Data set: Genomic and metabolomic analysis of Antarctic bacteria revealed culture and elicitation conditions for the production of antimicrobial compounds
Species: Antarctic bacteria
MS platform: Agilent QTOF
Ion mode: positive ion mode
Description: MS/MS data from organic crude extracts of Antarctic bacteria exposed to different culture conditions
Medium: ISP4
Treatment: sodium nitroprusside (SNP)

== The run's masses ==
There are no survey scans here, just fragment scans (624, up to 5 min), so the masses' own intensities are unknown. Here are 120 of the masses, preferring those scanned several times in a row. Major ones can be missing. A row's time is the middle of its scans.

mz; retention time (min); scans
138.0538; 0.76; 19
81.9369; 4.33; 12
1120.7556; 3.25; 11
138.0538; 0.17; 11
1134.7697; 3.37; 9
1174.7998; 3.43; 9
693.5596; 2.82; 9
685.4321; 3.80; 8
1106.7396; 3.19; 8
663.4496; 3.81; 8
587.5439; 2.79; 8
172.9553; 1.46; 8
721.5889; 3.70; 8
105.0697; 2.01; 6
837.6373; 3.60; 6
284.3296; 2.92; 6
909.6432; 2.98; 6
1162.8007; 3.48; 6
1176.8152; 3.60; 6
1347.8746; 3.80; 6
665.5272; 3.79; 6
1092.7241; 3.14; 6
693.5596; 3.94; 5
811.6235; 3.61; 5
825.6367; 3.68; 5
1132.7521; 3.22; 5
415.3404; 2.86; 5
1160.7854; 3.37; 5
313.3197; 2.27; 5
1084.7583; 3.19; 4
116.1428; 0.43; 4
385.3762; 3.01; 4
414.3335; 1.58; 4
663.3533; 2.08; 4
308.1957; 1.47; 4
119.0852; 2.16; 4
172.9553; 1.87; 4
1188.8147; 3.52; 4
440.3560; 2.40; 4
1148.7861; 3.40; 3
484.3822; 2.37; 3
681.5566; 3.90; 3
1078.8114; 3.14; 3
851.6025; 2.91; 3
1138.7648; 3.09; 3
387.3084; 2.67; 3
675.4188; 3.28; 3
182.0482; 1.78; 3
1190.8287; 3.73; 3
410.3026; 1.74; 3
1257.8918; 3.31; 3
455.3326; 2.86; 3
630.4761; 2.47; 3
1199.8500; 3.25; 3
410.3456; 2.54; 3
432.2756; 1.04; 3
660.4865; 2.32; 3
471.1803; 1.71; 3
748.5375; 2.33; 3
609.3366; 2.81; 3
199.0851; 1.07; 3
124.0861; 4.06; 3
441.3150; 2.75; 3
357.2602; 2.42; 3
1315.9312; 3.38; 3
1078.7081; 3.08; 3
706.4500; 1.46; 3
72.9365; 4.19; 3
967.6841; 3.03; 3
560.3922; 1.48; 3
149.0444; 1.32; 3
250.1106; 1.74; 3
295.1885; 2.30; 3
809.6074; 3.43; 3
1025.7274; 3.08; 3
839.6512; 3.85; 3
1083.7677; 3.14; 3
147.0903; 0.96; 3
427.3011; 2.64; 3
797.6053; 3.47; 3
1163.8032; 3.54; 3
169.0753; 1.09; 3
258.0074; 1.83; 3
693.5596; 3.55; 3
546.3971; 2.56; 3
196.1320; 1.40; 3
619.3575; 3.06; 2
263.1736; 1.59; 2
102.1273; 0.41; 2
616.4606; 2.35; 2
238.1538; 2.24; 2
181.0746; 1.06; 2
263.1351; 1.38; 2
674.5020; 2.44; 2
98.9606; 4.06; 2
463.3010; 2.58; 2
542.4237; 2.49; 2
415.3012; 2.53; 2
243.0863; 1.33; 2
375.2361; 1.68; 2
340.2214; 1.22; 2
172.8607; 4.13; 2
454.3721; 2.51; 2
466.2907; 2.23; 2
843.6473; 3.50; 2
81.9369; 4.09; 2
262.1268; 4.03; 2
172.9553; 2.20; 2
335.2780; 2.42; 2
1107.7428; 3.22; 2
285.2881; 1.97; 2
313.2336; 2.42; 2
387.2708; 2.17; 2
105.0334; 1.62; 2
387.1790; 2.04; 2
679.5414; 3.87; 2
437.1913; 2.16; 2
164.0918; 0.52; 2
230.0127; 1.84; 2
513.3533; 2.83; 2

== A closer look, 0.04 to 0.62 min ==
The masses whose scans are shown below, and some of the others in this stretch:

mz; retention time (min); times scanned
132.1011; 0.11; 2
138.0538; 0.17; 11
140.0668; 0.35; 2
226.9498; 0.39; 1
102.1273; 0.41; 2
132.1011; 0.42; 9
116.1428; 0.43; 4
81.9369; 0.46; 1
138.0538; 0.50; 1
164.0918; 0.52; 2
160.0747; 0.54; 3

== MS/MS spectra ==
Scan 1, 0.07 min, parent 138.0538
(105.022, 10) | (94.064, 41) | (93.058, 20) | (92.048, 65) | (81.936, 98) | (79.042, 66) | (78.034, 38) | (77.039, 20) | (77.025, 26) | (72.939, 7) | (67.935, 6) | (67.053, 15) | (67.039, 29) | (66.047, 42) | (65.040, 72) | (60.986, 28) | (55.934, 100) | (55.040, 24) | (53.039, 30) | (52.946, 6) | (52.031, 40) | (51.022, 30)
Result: The ion is C7H8NO2+. This scan alone may not settle the call.
Peaks:
94.064 C6H8N+ loss of CO2
92.048 C6H6N+ loss of CH2O2
78.034 C5H4N+ loss of C2H4O2
77.039 C6H5+ loss of CH3NO2
65.040 C5H5+ loss of C2H3NO2
53.039 C4H5+ loss of C3H3NO2
51.022 C4H3+ loss of C3H5NO2

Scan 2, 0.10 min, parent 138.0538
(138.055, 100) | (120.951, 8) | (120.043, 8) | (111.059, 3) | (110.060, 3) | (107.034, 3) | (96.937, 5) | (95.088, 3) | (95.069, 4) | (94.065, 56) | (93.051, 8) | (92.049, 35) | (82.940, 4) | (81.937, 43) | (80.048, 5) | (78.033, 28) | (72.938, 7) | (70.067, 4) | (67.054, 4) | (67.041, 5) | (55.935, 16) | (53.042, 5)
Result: The ion is C7H8NO2+.
Peaks:
138.055 C7H8NO2+ (precursor)
120.043 C7H6NO+ loss of H2O
110.060 C6H8NO+ loss of CO
94.065 C6H8N+ loss of CO2
92.049 C6H6N+ loss of CH2O2
80.048 C5H6N+ loss of C2H2O2
78.033 C5H4N+ loss of C2H4O2
67.054 C5H7+ loss of C2HNO2

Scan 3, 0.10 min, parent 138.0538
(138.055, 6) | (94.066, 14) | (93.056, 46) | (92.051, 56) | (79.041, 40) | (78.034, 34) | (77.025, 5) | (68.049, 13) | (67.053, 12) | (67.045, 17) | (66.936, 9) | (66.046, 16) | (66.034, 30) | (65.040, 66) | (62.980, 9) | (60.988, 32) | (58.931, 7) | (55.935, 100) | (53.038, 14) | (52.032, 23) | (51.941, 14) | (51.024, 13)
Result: The ion is C7H8NO2+.
Peaks:
138.055 C7H8NO2+ (precursor)
94.066 C6H8N+ loss of CO2
92.051 C6H6N+ loss of CH2O2
78.034 C5H4N+ loss of C2H4O2
68.049 C4H6N+ loss of C3H2O2
67.053 C5H7+ loss of C2HNO2
66.034 C4H4N+ loss of C3H4O2
65.040 C5H5+ loss of C2H3NO2
53.038 C4H5+ loss of C3H3NO2
51.024 C4H3+ loss of C3H5NO2

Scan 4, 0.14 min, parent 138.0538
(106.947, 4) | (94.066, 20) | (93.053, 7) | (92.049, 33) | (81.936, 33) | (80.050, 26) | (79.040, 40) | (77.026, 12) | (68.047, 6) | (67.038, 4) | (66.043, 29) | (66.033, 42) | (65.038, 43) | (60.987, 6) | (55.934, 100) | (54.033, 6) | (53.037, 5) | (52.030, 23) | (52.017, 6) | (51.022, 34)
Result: The ion is C7H8NO2+.
Peaks:
94.066 C6H8N+ loss of CO2
92.049 C6H6N+ loss of CH2O2
80.050 C5H6N+ loss of C2H2O2
66.033 C4H4N+ loss of C3H4O2
65.038 C5H5+ loss of C2H3NO2
53.037 C4H5+ loss of C3H3NO2
52.017 C3H2N+ loss of C4H6O2
51.022 C4H3+ loss of C3H5NO2

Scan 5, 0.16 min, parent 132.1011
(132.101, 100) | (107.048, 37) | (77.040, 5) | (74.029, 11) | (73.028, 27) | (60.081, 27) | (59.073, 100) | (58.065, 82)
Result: Ion C6H14NO2+, likely [M+H]+ of C6H13NO2; structure open.
Structure candidates for C6H13NO2 [M+H]+, most likely first:
Beta-alanine betaine, C[N+](C)(C)CCC(=O)[O-], p=0.56
none of these, p=0.44
Peaks:
132.101 C6H14NO2+ (precursor)
73.028 C3H5O2+ loss of C3H9N
60.081 C3H10N+ loss of C3H4O2
58.065 C3H8N+ loss of C3H6O2

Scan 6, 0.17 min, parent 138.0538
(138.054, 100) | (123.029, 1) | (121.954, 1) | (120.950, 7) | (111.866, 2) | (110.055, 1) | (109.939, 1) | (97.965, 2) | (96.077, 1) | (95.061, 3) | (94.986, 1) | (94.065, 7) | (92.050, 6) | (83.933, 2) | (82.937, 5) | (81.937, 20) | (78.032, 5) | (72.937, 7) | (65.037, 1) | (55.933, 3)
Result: The ion is C7H8NO2+. This scan alone may not settle the call.

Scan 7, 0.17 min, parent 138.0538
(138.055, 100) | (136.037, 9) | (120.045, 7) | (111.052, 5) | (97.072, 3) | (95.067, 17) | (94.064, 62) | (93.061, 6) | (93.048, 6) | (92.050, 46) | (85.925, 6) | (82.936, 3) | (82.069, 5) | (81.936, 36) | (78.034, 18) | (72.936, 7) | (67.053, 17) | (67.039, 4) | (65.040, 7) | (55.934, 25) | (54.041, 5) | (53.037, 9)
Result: The ion is C7H8NO2+. Likely class: Pyridines and derivatives.
Peaks:
138.055 C7H8NO2+ (precursor)
120.045 C7H6NO+ loss of H2O
94.064 C6H8N+ loss of CO2
92.050 C6H6N+ loss of CH2O2
78.034 C5H4N+ loss of C2H4O2
67.053 C5H7+ loss of C2HNO2
53.037 C4H5+ loss of C3H3NO2

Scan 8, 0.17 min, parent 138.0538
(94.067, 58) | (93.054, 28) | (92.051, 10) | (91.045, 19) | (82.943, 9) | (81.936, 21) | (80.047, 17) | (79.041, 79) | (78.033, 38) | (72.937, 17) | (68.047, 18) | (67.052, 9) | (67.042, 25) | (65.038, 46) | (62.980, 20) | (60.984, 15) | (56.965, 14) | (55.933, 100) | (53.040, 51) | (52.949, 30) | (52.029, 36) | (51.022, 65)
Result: The ion is C7H8NO2+.

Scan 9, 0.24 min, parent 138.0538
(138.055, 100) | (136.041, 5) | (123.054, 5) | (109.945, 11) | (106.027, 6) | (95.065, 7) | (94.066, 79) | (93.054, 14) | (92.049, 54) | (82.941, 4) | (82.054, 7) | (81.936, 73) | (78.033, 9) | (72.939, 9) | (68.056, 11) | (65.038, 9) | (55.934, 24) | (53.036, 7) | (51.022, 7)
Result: Ion formula probably C7H8NO2+.
Peaks:
138.055 C7H8NO2+ (precursor)
106.027 C6H4NO+ loss of CH4O
94.066 C6H8N+ loss of CO2
92.049 C6H6N+ loss of CH2O2
78.033 C5H4N+ loss of C2H4O2
65.038 C5H5+ loss of C2H3NO2
51.022 C4H3+ loss of C3H5NO2

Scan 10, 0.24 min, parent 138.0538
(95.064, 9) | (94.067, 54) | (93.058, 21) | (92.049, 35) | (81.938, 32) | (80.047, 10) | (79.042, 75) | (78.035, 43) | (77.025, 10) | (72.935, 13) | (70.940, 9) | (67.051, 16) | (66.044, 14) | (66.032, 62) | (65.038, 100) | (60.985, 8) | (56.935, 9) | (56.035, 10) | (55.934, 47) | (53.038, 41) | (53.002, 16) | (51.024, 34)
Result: The ion is C7H8NO2+. Likely class: Pyridines and derivatives.
Peaks:
92.049 C6H6N+ loss of CH2O2
66.032 C4H4N+ loss of C3H4O2
65.038 C5H5+ loss of C2H3NO2
53.038 C4H5+ loss of C3H3NO2
53.002 C3HO+ loss of C4H7NO
51.024 C4H3+ loss of C3H5NO2

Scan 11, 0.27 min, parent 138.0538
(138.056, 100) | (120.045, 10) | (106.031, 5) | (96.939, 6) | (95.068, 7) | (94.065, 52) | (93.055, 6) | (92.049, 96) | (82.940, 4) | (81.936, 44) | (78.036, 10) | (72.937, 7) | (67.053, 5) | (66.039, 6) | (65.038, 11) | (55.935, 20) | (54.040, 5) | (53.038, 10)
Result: The ion is C7H8NO2+. Likely class: Pyridines and derivatives.
Peaks:
138.056 C7H8NO2+ (precursor)
120.045 C7H6NO+ loss of H2O
94.065 C6H8N+ loss of CO2
92.049 C6H6N+ loss of CH2O2
67.053 C5H7+ loss of C2HNO2
65.038 C5H5+ loss of C2H3NO2
53.038 C4H5+ loss of C3H3NO2

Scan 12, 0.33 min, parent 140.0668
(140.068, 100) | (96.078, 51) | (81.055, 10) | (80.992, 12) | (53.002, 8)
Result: Ion formula probably C5H11NNaO2+.
Peaks:
140.068 C5H11NNaO2+ (precursor)
96.078 C4H11NNa+ loss of CO2
53.002 C3HO+

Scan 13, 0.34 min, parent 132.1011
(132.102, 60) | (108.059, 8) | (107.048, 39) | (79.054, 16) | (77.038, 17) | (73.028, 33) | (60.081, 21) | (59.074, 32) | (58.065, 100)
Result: Ion C6H14NO2+, likely [M+H]+ of C6H13NO2; structure open.
Structure candidates for C6H13NO2 [M+H]+, most likely first:
Beta-alanine betaine, C[N+](C)(C)CCC(=O)[O-], p=0.56
none of these, p=0.44
Peaks:
132.102 C6H14NO2+ (precursor)
79.054 C6H7+ loss of 2 H2O + NH3
73.028 C3H5O2+ loss of C3H9N
60.081 C3H10N+ loss of C3H4O2
58.065 C3H8N+ loss of C3H6O2

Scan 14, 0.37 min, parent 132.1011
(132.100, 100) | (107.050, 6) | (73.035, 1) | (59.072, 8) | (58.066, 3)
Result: The ion is C6H14NO2+.
Structure candidates, most likely first:
Alanine betaine, CC(C(=O)[O-])[N+](C)(C)C as [M+H]+, p=0.13
(2-methoxy-2-oxoethyl)-trimethylazanium, COC(=O)C[N+](C)(C)C as [M]+, p=0.07
none of these, p=0.80
Peaks:
132.100 C6H14NO2+ (precursor)
58.066 C3H8N+ loss of C3H6O2

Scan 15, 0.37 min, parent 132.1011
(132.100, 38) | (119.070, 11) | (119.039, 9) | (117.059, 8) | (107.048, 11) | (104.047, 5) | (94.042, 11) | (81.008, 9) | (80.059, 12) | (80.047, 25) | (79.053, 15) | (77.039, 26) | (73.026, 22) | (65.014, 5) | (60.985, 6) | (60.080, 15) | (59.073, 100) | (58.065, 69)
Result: The ion is C6H14NO2+. This scan alone may not settle the call.
Structure candidates, most likely first:
(2-hydroxy-3-oxopropyl)-trimethylazanium, C[N+](C)(C)CC(O)C=O as [M]+, p=0.16
Beta-alanine betaine, C[N+](C)(C)CCC(=O)[O-] as [M+H]+, p=0.07
none of these, p=0.77
Peaks:
132.100 C6H14NO2+ (precursor)
79.053 C6H7+ loss of 2 H2O + NH3
60.080 C3H10N+ loss of C3H4O2
58.065 C3H8N+ loss of C3H6O2

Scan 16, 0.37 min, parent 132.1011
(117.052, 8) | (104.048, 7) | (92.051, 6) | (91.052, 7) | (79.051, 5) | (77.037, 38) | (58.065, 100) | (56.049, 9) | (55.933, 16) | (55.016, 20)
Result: The ion is C6H14NO2+. This scan alone may not settle the call.
Peaks:
58.065 C3H8N+ loss of C3H6O2
56.049 C3H6N+ loss of C3H8O2

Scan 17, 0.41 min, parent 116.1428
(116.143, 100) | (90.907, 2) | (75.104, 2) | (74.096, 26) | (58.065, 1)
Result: Ion C7H18N+, likely [M+H]+ of C7H17N; structure open.
Structure candidates for C7H17N [M+H]+, most likely first:
Tuaminoheptane, CCCCCC(C)N, p=0.34
Heptylamine, CCCCCCCN, p=0.10
CCCN(CC)CC, p=0.08
N-methyl-N-propan-2-ylpropan-1-amine, CCCN(C)C(C)C, p=0.07
none of these, p=0.41
Peaks:
116.143 C7H18N+ (precursor)
74.096 C4H12N+ loss of C3H6
58.065 C3H8N+ loss of C4H10

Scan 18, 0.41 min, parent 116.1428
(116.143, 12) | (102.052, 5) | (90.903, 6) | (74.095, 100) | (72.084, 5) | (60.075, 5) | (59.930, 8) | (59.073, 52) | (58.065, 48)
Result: The ion is C7H18N+.
Peaks:
116.143 C7H18N+ (precursor)
74.095 C4H12N+ loss of C3H6
58.065 C3H8N+ loss of C4H10

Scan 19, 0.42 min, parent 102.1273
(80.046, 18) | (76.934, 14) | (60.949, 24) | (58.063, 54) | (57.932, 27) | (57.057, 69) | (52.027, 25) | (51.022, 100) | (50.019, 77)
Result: The ion is C6H16N+. This scan alone may not settle the call. Some main peaks are unassigned, so the spectrum may be mixed.

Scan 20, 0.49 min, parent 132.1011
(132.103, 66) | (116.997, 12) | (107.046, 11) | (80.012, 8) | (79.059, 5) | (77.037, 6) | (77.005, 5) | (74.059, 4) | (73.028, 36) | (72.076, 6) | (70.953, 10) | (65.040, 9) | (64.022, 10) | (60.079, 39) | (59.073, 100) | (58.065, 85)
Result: Likely Beta-alanine betaine, C[N+](C)(C)CCC(=O)[O-] or a close isomer (C6H13NO2, [M+H]+). This scan alone may not settle the call.
Peaks:
132.103 C6H14NO2+ (precursor)
74.059 C3H8NO+ loss of C3H6O
73.028 C3H5O2+ loss of C3H9N
65.040 C5H5+
58.065 C3H8N+ dimethyliminium

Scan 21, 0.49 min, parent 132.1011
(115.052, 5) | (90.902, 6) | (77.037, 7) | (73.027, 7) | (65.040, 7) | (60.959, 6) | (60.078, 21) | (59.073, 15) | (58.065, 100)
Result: The ion is C6H14NO2+. This scan alone may not settle the call.
Structure candidates, most likely first:
(2-hydroxy-3-oxopropyl)-trimethylazanium, C[N+](C)(C)CC(O)C=O as [M]+, p=0.17
Beta-alanine betaine, C[N+](C)(C)CCC(=O)[O-] as [M+H]+, p=0.13
none of these, p=0.70
Peaks:
73.027 C3H5O2+ loss of C3H9N
65.040 C5H5+
58.065 C3H8N+ loss of C3H6O2

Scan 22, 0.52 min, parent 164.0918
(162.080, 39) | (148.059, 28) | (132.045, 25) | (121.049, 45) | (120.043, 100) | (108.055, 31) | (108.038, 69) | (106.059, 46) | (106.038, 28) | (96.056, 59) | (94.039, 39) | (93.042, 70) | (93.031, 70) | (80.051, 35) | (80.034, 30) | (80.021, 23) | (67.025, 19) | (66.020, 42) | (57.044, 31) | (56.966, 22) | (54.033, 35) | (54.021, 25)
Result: [M+H]+ of C7H9N5; best candidate, uncertain: 6-dimethylaminopurine, CN(C)c1ncnc2nc[nH]c12.
Structure candidates for C7H9N5 [M+H]+, most likely first:
6-dimethylaminopurine, CN(C)c1ncnc2nc[nH]c12, p=0.58
none of these, p=0.42
Peaks:
108.055 C5H6N3+ loss of C2H4N2
96.056 C4H6N3+ loss of C3H4N2
94.039 C4H4N3+ loss of C3H6N2
57.044 C2H5N2+
54.033 C3H4N+

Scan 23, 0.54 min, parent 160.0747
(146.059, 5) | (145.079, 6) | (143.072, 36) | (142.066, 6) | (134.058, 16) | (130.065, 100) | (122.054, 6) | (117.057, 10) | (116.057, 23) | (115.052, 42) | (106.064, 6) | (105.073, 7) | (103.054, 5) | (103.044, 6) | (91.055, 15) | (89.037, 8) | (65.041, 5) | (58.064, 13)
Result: [M+H]+ of C10H9NO; best candidate, uncertain: quinolin-4-ylmethanol, OCc1ccnc2ccccc12. This scan alone may not settle the call.
Structure candidates for C10H9NO [M+H]+, most likely first:
quinolin-4-ylmethanol, OCc1ccnc2ccccc12, p=0.62
none of these, p=0.38
Peaks:
146.059 C9H8NO+ loss of CH2
134.058 C8H8NO+ loss of C2H2
130.065 C9H8N+ loss of CH2O
106.064 C7H8N+ loss of C3H2O
103.054 C8H7+ loss of C2H3NO
91.055 C7H7+ loss of C3H3NO
89.037 C7H5+ loss of C3H5NO

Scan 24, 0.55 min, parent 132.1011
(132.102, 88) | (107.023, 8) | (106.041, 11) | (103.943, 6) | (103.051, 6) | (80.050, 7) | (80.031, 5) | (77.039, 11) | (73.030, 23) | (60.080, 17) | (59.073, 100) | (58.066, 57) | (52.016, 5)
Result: Ion C6H14NO2+, likely [M+H]+ of C6H13NO2; structure open.
Structure candidates for C6H13NO2 [M+H]+, most likely first:
Beta-alanine betaine, C[N+](C)(C)CCC(=O)[O-], p=0.53
none of these, p=0.47
Peaks:
132.102 C6H14NO2+ (precursor)
80.050 C5H6N+
73.030 C3H5O2+ loss of C3H9N
60.080 C3H10N+ loss of C3H4O2
58.066 C3H8N+ loss of C3H6O2

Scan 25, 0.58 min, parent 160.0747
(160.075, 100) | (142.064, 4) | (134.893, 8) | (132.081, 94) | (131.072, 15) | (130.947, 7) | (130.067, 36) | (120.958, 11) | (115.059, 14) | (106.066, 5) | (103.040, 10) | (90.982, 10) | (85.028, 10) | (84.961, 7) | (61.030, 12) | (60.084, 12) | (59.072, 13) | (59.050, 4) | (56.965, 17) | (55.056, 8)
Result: Ion C10H10NO+, likely [M+H]+ of C10H9NO; structure open.

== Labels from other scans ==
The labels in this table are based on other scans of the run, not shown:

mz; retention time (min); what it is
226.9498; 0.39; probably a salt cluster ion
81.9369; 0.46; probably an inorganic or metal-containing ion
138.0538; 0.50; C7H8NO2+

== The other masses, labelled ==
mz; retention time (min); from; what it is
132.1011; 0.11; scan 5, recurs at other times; probably C6H13NO2 [M+H]+ (perhaps background, or a peak's tail)
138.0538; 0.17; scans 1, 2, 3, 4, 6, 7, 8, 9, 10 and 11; probably C7H8NO2+
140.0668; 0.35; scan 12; tentatively C5H11NNaO2+
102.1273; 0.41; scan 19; probably C6H16N+ (the spectrum may be mixed)
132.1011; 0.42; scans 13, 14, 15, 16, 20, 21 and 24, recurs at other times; likely Beta-alanine betaine or an isomer, C6H13NO2 [M+H]+ (perhaps background, or a peak's tail)
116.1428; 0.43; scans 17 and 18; probably C7H17N [M+H]+
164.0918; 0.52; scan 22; tentatively 6-dimethylaminopurine, C7H9N5 [M+H]+
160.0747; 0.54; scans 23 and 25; tentatively quinolin-4-ylmethanol, C10H9NO [M+H]+